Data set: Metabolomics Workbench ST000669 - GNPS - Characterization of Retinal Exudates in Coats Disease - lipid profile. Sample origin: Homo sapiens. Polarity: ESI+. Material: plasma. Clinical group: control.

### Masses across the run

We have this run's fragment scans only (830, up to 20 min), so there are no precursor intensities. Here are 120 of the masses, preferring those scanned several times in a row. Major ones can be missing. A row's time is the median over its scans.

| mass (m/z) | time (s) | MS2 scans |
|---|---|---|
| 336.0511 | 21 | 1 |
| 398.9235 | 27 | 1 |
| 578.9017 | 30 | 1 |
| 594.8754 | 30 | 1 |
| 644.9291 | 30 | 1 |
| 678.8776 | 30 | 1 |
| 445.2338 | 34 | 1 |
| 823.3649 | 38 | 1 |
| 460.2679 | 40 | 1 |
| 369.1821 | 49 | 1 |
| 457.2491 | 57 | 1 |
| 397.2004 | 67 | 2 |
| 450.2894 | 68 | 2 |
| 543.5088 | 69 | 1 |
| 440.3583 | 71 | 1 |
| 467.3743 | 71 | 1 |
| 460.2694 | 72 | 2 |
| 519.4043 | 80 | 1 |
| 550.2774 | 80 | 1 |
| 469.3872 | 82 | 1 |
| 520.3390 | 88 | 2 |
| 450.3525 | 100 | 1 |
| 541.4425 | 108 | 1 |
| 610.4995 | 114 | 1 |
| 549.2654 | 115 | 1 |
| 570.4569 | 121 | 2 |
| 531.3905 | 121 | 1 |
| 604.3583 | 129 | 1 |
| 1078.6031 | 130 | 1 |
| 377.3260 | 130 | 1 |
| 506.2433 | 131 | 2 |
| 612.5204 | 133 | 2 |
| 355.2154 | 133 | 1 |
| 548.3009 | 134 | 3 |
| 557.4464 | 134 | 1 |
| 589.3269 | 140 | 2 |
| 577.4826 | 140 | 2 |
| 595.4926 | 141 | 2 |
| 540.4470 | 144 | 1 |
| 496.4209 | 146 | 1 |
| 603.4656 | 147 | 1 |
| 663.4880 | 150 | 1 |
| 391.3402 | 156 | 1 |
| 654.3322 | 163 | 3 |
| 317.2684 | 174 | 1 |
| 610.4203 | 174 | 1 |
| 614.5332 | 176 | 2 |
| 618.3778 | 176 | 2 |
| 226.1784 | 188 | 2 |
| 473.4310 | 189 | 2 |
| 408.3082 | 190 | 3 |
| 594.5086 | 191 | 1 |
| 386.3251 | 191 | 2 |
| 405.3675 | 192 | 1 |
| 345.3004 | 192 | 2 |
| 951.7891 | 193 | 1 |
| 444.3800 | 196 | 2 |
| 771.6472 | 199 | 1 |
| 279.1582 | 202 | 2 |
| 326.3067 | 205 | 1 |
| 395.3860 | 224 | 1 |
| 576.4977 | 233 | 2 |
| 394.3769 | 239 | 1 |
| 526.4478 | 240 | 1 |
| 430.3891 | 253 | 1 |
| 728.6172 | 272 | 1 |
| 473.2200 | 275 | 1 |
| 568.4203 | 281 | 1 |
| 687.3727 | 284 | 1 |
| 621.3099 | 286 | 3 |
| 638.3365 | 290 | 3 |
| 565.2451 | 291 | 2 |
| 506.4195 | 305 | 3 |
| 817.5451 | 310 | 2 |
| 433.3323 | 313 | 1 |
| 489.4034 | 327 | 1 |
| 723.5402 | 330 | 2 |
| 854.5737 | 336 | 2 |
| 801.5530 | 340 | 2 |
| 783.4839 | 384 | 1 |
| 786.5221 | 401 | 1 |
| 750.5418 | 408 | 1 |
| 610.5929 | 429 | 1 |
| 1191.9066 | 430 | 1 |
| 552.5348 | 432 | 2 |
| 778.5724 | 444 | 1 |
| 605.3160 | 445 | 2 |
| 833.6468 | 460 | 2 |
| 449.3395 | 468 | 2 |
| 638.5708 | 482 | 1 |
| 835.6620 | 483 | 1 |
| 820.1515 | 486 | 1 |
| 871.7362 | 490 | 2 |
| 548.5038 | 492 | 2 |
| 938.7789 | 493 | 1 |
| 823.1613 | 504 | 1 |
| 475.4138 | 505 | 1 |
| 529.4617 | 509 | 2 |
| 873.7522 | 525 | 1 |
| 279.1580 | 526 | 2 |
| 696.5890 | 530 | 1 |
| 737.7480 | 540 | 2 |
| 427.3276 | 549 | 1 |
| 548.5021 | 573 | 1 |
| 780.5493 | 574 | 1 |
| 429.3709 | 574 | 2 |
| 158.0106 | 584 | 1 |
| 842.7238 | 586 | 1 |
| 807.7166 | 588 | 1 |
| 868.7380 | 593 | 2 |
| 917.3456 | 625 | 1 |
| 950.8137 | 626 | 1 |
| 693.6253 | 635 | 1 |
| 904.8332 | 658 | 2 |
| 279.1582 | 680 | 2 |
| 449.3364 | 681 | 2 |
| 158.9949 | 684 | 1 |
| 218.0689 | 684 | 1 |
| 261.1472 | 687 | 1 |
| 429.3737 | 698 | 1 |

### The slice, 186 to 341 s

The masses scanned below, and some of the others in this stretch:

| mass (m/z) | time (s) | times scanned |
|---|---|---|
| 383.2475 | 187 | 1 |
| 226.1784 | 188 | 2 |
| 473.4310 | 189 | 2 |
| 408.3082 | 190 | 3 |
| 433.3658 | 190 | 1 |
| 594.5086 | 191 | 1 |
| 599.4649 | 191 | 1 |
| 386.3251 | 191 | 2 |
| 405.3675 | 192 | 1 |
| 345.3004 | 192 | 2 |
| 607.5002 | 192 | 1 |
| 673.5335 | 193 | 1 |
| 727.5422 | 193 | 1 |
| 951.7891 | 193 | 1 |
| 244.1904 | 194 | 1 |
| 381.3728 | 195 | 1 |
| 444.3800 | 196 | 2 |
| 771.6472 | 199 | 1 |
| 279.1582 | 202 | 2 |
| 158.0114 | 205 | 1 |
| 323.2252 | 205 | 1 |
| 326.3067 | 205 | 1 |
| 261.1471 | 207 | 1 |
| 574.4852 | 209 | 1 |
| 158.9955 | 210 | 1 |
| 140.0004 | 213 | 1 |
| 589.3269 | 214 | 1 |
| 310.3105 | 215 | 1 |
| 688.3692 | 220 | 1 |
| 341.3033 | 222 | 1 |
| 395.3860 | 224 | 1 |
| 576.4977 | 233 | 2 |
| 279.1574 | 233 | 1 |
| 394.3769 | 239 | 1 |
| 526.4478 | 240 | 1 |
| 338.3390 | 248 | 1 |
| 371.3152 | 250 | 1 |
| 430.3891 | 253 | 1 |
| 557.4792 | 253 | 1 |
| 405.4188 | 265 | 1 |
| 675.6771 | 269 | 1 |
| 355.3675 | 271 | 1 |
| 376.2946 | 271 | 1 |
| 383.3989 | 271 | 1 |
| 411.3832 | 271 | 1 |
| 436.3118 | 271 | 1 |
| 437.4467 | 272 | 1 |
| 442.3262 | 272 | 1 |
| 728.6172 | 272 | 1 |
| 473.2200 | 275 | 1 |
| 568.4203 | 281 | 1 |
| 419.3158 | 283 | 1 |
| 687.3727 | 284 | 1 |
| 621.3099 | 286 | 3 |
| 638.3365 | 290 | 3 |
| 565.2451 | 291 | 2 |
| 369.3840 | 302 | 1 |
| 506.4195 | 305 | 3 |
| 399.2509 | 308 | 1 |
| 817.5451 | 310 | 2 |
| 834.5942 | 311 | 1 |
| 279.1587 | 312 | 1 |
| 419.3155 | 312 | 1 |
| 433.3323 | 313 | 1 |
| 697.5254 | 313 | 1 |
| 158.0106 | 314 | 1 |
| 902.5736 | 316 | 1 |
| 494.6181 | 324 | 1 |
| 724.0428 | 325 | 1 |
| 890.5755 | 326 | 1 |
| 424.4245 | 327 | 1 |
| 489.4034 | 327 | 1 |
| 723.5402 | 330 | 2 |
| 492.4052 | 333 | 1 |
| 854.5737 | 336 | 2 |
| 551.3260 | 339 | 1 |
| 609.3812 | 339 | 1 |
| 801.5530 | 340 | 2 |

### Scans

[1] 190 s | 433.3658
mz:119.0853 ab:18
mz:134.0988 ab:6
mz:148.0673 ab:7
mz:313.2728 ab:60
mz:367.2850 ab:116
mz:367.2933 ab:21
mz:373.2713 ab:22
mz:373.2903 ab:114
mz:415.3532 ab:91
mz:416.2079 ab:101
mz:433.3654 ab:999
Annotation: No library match. Formula: undetermined. Precursor loses H2O to 415.3532. Low-mass fragments fit 119.0853 C9H11+.

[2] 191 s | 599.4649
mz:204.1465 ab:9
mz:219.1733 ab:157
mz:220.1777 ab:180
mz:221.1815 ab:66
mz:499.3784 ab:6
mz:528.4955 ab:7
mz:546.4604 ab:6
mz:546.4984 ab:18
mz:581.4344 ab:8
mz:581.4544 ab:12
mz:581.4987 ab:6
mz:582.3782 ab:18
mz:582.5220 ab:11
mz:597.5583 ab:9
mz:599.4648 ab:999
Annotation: Best ion formula, uncertain: C36H64NaO5+. This ion alone may not settle the call.

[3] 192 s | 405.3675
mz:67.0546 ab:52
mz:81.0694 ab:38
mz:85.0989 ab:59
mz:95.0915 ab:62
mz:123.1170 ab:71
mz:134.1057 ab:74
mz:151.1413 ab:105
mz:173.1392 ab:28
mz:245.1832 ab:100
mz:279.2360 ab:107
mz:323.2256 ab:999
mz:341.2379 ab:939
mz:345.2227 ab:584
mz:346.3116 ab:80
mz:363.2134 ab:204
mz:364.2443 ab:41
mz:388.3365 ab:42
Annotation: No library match. Formula: undetermined. Low-mass fragments fit 123.1170 C9H15+, 67.0546 C5H7+.

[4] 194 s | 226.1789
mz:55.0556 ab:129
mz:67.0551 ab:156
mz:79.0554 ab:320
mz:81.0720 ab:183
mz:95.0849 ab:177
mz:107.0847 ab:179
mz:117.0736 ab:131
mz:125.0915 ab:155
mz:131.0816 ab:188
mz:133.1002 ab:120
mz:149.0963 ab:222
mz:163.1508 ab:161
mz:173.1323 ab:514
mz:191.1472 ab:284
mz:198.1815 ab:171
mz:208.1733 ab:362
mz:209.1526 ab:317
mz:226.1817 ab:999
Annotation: Best ion formula, uncertain: C13H24NO2+. This scan alone may not settle the call.

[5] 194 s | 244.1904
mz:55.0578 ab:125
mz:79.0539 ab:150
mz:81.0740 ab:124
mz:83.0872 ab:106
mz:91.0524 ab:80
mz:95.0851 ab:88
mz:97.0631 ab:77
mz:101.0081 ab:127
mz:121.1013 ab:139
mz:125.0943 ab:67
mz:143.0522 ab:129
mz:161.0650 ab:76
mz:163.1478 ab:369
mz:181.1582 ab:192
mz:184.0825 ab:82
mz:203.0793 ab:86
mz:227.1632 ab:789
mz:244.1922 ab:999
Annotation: Ion formula C13H26NO3+; adduct and structure open. This scan alone may not settle the call. (p = 0.90)

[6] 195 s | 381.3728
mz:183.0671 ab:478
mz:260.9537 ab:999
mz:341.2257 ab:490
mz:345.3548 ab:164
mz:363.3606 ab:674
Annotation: Ion C25H49O2+, likely [M+H]+ of C25H48O2; structure open.

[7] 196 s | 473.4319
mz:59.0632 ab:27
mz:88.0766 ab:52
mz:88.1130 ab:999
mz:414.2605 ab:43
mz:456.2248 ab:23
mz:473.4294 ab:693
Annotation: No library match. Tentative formulas, best first: C27H57N2O4+ 0.46. Low-mass fragments fit 88.1130 C5H14N+, 88.0766 C4H10NO+.

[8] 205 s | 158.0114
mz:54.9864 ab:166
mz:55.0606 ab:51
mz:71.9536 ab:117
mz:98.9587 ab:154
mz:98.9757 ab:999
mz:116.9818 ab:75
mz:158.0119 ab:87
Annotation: Likely inorganic or metal-containing ion. (p = 0.80)

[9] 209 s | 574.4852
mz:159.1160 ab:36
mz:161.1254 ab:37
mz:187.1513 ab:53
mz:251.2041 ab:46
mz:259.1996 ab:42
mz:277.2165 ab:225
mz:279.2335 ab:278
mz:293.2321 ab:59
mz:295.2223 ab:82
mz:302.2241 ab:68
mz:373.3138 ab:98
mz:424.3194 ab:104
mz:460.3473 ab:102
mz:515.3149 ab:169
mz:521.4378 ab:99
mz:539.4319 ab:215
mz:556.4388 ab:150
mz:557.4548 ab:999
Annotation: Ion formula C36H64NO4+; adduct and structure open. This scan alone may not settle the call. (p = 0.93)

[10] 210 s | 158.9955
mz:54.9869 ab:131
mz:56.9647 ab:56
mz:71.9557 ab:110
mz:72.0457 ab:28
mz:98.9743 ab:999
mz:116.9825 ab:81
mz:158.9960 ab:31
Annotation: Likely inorganic or metal-containing ion. (p = 0.80)

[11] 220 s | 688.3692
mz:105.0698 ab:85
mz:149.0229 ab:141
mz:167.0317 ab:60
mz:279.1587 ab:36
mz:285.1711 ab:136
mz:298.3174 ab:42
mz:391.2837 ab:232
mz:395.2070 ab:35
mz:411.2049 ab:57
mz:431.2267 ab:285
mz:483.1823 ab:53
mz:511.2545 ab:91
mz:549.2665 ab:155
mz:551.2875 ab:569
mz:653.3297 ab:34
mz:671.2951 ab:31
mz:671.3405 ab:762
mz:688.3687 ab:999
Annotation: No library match. Formula: undetermined. Precursor loses NH3 to 671.3405. Low-mass fragments fit 105.0698 C8H9+.

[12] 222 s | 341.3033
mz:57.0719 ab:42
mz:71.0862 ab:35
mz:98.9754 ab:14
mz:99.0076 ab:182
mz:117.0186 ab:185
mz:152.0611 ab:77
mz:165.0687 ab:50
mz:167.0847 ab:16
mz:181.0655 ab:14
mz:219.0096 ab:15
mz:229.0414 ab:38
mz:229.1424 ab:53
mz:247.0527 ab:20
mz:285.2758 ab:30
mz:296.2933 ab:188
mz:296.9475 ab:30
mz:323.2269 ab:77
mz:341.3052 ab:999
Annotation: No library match. Formula: undetermined. Low-mass fragments fit 99.0076 C4H3O3+, 71.0862 C5H11+.

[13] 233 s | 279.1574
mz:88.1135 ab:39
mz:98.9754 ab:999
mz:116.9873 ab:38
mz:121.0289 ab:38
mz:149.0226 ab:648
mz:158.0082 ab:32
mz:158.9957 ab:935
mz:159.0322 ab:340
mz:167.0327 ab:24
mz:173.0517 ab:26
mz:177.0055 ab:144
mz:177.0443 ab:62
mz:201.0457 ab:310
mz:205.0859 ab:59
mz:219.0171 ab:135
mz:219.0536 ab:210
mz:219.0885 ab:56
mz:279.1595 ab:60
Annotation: Probably not a sample metabolite as such: calcium adduct ion, CaC10H27N2O4+. (p = 0.73)

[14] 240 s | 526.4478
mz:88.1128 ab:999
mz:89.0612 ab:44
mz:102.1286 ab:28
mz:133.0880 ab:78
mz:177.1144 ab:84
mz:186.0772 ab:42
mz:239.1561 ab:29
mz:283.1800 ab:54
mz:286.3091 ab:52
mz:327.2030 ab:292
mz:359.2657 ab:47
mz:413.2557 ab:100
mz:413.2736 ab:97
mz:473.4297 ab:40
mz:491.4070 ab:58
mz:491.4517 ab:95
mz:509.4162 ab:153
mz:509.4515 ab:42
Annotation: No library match. Tentative formulas, best first: C31H60NO5+ 0.41. Low-mass fragments fit 88.1128 C5H14N+.

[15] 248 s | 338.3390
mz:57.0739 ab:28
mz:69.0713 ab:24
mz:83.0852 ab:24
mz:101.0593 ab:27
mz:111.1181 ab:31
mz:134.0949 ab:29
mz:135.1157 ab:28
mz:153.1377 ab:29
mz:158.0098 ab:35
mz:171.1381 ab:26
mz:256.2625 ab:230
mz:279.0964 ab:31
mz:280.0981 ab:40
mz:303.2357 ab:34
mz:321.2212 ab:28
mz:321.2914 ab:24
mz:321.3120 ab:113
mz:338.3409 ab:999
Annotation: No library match. Formula: undetermined. Precursor loses NH3 to 321.3120. Low-mass fragments fit 83.0852 C6H11+.

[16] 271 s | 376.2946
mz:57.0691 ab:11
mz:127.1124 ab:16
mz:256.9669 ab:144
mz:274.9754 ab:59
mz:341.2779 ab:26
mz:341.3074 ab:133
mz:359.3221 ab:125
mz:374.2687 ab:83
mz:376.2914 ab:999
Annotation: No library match. Formula: undetermined. Low-mass fragments fit 127.1124 C8H15O+, 57.0691 C4H9+.

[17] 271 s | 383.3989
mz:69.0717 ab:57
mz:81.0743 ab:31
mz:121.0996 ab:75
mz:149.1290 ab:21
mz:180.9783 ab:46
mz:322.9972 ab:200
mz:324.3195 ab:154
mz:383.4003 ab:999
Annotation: Best ion formula, uncertain: C24H51N2O+.

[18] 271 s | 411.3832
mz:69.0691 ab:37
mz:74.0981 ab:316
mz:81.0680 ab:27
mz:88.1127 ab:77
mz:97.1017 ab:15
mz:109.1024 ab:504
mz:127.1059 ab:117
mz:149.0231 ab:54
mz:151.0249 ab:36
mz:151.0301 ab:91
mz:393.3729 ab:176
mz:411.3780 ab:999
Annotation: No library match. Formula: undetermined. Precursor loses H2O to 393.3729. Low-mass fragments fit 88.1127 C5H14N+, 69.0691 C5H9+.

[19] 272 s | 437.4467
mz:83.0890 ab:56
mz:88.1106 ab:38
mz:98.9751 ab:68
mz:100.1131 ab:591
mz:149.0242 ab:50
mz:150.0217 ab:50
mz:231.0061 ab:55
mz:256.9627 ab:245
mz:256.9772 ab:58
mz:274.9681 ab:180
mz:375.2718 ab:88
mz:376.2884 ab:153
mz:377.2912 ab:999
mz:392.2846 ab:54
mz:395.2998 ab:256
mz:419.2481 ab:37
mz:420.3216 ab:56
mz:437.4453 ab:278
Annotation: Ion C28H57N2O+, likely [M+H]+ of C28H56N2O; structure open.

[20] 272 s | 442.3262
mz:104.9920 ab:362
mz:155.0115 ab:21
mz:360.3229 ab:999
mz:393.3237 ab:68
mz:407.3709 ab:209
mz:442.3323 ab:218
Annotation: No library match. Tentative formulas, best first: C23H44N3O5+ 0.10.

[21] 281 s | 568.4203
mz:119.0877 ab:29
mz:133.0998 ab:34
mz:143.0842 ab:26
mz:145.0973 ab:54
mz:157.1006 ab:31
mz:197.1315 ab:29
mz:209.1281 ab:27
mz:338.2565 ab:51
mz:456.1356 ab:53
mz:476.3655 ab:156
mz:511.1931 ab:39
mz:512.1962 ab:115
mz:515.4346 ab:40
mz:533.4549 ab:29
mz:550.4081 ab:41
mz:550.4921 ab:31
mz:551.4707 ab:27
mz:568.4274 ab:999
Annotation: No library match. Formula: undetermined. Precursor loses H2O to 550.4081. Low-mass fragments fit 157.1006 C12H13+.

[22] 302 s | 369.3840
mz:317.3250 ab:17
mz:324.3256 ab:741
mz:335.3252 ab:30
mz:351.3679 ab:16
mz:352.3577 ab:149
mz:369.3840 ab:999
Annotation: Best ion formula, uncertain: C23H49N2O+. This spectrum alone may not be enough to confirm it. (p = 0.67).
Candidates for C23H48N2O [M+H]+, with the chance of each: Stearamidopropyl dimethylamine, CCCCCCCCCCCCCCCCCC(=O)NCCCN(C)C (0.49); other (0.51)

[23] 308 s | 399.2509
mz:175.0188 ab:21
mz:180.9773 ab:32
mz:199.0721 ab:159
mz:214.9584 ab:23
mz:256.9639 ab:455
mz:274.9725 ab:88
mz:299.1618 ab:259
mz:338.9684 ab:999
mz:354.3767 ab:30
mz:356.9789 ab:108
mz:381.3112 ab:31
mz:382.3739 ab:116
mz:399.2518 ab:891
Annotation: Fragments: 299.1618 C12H28O6P+, 199.0721 C6H16O5P+. Best ion formula, uncertain: C18H40O7P+.

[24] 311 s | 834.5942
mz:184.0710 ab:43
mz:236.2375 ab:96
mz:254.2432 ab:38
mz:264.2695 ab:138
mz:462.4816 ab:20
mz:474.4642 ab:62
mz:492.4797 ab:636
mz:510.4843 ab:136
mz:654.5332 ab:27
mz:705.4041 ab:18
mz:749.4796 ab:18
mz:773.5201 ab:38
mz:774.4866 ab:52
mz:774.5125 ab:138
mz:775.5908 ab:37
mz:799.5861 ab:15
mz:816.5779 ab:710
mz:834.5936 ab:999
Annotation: Assigned product ions: 816.5779 C44H82NO12+, 492.4797 C32H62NO2+. Tentatively the lipid Hex2Cer 32:1;O2 (C44H83NO13, [M+H]+). (p = 0.57)

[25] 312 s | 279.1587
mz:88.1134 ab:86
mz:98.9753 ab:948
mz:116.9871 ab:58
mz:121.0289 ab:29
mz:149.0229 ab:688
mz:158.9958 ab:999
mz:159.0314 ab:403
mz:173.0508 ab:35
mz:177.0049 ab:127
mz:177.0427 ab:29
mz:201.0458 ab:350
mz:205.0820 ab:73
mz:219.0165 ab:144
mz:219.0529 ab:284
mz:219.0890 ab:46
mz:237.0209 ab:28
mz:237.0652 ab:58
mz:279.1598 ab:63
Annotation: Probably not a sample metabolite as such: calcium adduct ion, CaC10H27N2O4+. (p = 0.73)

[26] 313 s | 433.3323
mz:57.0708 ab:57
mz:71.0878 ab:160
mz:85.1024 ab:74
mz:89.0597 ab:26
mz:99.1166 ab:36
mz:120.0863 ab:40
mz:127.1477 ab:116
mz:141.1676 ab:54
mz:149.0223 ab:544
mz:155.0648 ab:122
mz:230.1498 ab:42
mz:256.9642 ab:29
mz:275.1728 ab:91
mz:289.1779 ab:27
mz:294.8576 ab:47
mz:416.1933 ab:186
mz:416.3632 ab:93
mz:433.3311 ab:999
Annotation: Fragments: 149.0223 C8H5O3+, 127.1477 C9H19+, 57.0708 C4H9+. Ion C27H45O4+, likely [M+H]+ of C27H44O4; structure open.

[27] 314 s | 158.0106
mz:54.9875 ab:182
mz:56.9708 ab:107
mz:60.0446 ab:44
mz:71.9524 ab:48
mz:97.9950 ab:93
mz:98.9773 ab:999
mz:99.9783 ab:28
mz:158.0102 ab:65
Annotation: Likely inorganic or metal-containing ion. (p = 0.80)

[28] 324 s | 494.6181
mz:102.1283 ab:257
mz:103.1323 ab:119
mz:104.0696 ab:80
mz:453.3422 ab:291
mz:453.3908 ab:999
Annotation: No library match. Formula: undetermined. Low-mass fragments fit 104.0696 C4H10NO2+, 102.1283 C6H16N+.

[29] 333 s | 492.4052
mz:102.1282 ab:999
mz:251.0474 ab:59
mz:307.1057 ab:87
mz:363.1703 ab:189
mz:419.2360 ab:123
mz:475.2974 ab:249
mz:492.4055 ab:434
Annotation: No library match. Tentative formulas, best first: C30H54NO4+ 0.46. Low-mass fragments fit 102.1282 C6H16N+.

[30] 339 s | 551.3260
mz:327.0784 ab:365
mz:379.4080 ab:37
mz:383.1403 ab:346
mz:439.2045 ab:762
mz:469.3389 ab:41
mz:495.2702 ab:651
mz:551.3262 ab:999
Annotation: Peaks explained: 439.2045 C26H32O4P+, 383.1403 C22H24O4P+, 327.0784 C18H16O4P+. [M+H]+ of C34H47O4P; best candidate, uncertain: bis(2,4-ditert-butylphenyl) phenyl phosphate, CC(C)(C)c1ccc(OP(=O)(Oc2ccccc2)Oc2ccc(C(C)(C)C)cc2C(C)(C)C)c(C(C)(C)C)c1. (p = 0.55).
Candidates for C34H47O4P [M+H]+, with the chance of each: bis(2,4-ditert-butylphenyl) phenyl phosphate, CC(C)(C)c1ccc(OP(=O)(Oc2ccccc2)Oc2ccc(C(C)(C)C)cc2C(C)(C)C)c(C(C)(C)C)c1 (0.55); other (0.45)

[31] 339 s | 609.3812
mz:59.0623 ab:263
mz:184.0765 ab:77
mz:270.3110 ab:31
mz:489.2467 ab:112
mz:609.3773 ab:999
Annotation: Best ion formula, uncertain: C36H54N2O4P+. This ion alone may not settle the call.

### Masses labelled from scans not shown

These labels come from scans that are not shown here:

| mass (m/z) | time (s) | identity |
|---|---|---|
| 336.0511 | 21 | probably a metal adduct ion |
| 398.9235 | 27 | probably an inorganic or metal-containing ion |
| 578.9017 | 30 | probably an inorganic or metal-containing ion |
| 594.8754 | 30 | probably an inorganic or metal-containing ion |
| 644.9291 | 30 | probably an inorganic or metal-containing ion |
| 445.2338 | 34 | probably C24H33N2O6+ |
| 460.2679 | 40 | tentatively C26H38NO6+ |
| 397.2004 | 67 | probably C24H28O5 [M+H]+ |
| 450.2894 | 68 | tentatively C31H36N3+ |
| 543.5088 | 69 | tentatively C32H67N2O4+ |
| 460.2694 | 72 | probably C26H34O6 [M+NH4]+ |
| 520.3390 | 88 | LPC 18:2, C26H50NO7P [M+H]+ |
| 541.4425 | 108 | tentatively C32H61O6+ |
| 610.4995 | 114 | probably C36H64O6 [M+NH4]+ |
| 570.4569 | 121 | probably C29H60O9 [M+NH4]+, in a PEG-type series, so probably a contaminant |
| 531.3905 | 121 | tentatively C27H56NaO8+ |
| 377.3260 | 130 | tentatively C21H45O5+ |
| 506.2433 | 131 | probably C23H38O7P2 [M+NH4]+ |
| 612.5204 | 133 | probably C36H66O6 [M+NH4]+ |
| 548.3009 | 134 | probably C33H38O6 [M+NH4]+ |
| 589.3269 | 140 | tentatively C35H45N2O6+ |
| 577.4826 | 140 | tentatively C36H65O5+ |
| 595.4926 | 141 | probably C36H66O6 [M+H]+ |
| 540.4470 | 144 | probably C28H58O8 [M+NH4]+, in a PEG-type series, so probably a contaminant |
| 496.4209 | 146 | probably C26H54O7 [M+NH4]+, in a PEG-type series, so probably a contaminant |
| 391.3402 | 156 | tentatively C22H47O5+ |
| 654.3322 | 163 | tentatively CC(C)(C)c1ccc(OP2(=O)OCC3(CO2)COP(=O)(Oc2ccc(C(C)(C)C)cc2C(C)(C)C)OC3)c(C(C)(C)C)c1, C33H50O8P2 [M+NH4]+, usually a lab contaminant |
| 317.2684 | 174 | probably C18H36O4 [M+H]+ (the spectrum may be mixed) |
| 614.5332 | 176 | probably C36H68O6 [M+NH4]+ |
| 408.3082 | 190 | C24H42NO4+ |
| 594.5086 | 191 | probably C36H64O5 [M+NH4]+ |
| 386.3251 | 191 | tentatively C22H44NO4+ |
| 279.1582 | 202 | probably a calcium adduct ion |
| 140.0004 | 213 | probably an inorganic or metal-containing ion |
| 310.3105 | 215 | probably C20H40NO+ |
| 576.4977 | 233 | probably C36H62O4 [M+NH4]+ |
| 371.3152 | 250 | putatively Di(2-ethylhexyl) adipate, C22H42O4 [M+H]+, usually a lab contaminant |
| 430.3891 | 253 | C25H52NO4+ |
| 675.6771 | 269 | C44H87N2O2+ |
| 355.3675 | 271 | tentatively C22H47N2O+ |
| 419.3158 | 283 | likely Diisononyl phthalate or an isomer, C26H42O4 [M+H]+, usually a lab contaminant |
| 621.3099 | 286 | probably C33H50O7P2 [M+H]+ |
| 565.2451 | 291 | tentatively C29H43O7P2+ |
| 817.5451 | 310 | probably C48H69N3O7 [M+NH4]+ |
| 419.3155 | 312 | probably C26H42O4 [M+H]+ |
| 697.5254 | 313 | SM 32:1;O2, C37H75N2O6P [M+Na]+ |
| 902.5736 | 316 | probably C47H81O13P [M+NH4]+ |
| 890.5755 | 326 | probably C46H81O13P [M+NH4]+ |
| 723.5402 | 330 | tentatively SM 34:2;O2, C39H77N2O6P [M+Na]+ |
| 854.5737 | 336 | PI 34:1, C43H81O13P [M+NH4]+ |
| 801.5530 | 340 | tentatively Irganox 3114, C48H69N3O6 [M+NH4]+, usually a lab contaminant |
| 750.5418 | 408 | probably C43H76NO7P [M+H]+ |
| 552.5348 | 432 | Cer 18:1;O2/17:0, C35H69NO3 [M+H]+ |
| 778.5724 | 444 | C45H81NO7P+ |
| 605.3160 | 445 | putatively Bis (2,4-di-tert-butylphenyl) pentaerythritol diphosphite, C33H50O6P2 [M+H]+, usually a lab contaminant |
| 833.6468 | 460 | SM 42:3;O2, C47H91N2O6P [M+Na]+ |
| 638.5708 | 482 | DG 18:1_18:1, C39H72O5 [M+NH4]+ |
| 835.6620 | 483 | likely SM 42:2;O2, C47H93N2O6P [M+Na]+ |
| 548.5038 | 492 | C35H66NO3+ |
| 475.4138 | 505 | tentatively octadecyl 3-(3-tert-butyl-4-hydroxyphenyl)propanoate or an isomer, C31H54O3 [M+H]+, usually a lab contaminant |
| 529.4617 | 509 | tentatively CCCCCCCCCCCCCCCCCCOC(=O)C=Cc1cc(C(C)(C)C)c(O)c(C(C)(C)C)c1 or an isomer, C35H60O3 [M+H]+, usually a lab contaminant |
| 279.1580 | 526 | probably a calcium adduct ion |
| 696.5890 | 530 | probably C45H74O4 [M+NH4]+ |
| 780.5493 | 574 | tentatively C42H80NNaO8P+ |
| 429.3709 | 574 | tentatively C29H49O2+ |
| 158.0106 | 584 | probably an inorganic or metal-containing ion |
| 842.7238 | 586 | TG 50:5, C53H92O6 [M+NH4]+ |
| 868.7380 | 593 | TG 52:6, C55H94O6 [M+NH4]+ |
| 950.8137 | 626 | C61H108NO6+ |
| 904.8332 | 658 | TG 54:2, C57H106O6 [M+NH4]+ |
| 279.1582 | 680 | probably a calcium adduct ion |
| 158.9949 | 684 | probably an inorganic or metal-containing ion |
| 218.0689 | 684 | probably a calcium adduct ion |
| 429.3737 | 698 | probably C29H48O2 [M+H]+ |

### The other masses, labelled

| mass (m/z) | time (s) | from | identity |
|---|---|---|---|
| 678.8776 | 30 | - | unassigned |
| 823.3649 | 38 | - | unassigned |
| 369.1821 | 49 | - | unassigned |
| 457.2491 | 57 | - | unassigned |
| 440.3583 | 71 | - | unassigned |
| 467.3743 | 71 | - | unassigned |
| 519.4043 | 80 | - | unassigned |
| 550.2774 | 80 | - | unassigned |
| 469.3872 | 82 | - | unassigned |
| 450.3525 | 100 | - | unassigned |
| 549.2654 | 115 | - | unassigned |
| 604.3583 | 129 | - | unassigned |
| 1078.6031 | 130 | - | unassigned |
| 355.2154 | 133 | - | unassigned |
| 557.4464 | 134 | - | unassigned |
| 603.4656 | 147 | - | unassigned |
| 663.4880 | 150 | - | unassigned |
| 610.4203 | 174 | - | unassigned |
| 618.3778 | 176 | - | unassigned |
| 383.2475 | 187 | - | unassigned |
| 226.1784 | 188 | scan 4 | tentatively C13H24NO2+ |
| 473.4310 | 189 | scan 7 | unassigned |
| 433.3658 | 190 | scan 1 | unassigned |
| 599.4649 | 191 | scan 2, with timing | probably [M+Na]+ of the molecule that gives 594.5086 (C36H64O5) |
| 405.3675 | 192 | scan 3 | unassigned |
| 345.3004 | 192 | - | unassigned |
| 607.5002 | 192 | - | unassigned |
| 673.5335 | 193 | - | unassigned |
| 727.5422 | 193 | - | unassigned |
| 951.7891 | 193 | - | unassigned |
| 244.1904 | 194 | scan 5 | probably C13H26NO3+ |
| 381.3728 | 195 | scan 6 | probably C25H48O2 [M+H]+ |
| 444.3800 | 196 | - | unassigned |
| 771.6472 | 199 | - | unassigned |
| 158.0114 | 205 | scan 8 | probably an inorganic or metal-containing ion |
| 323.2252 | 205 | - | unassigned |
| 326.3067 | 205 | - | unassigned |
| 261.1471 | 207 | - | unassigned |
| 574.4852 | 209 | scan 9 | probably C36H64NO4+ |
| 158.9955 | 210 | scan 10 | probably an inorganic or metal-containing ion |
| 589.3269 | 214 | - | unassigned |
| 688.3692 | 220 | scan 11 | unassigned |
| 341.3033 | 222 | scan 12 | unassigned |
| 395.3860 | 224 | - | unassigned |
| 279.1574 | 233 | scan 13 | probably a calcium adduct ion |
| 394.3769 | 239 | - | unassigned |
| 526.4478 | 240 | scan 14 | unassigned |
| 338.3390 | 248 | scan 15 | unassigned |
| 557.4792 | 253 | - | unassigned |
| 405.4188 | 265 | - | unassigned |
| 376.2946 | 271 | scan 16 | unassigned |
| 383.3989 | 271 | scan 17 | tentatively C24H51N2O+ |
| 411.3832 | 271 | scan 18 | unassigned |
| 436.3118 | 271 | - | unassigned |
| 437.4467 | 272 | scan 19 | probably C28H56N2O [M+H]+ |
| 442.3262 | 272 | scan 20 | unassigned |
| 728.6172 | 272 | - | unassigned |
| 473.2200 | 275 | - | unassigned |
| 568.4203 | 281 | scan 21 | unassigned |
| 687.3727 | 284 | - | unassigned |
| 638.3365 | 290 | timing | probably [M+NH4]+ of the molecule that gives 621.3099 (C33H50O7P2) |
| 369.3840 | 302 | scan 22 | tentatively C23H49N2O+ |
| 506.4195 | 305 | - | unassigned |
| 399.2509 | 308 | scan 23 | tentatively C18H40O7P+ |
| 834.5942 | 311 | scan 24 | tentatively Hex2Cer 32:1;O2, C44H83NO13 [M+H]+ |
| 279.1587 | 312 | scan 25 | probably a calcium adduct ion |
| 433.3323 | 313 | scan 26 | probably C27H44O4 [M+H]+ |
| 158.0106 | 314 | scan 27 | probably an inorganic or metal-containing ion |
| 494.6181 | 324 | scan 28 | unassigned |
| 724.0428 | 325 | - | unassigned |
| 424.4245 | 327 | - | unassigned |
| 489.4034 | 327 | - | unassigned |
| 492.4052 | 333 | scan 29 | unassigned |
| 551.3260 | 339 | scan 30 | tentatively bis(2,4-ditert-butylphenyl) phenyl phosphate, C34H47O4P [M+H]+, usually a lab contaminant |
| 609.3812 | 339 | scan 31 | tentatively C36H54N2O4P+ |
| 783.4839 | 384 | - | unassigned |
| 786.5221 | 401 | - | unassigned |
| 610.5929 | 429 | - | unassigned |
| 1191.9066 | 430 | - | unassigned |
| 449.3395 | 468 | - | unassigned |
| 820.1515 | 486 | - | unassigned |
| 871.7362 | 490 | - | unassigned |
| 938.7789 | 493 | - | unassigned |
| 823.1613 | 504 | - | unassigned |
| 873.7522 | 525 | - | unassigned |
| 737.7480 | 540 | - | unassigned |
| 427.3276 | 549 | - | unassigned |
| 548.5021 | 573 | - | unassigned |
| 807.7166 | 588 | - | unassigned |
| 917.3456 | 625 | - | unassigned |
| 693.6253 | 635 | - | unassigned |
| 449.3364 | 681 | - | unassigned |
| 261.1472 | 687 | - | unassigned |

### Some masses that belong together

- At 191 s, 2 masses probably come from one molecule, C36H64O5: 594.5086 [M+NH4]+ and 599.4649 [M+Na]+.
- At 286 s, 2 masses probably come from one molecule, C33H50O7P2: 621.3099 [M+H]+ and 638.3365 [M+NH4]+.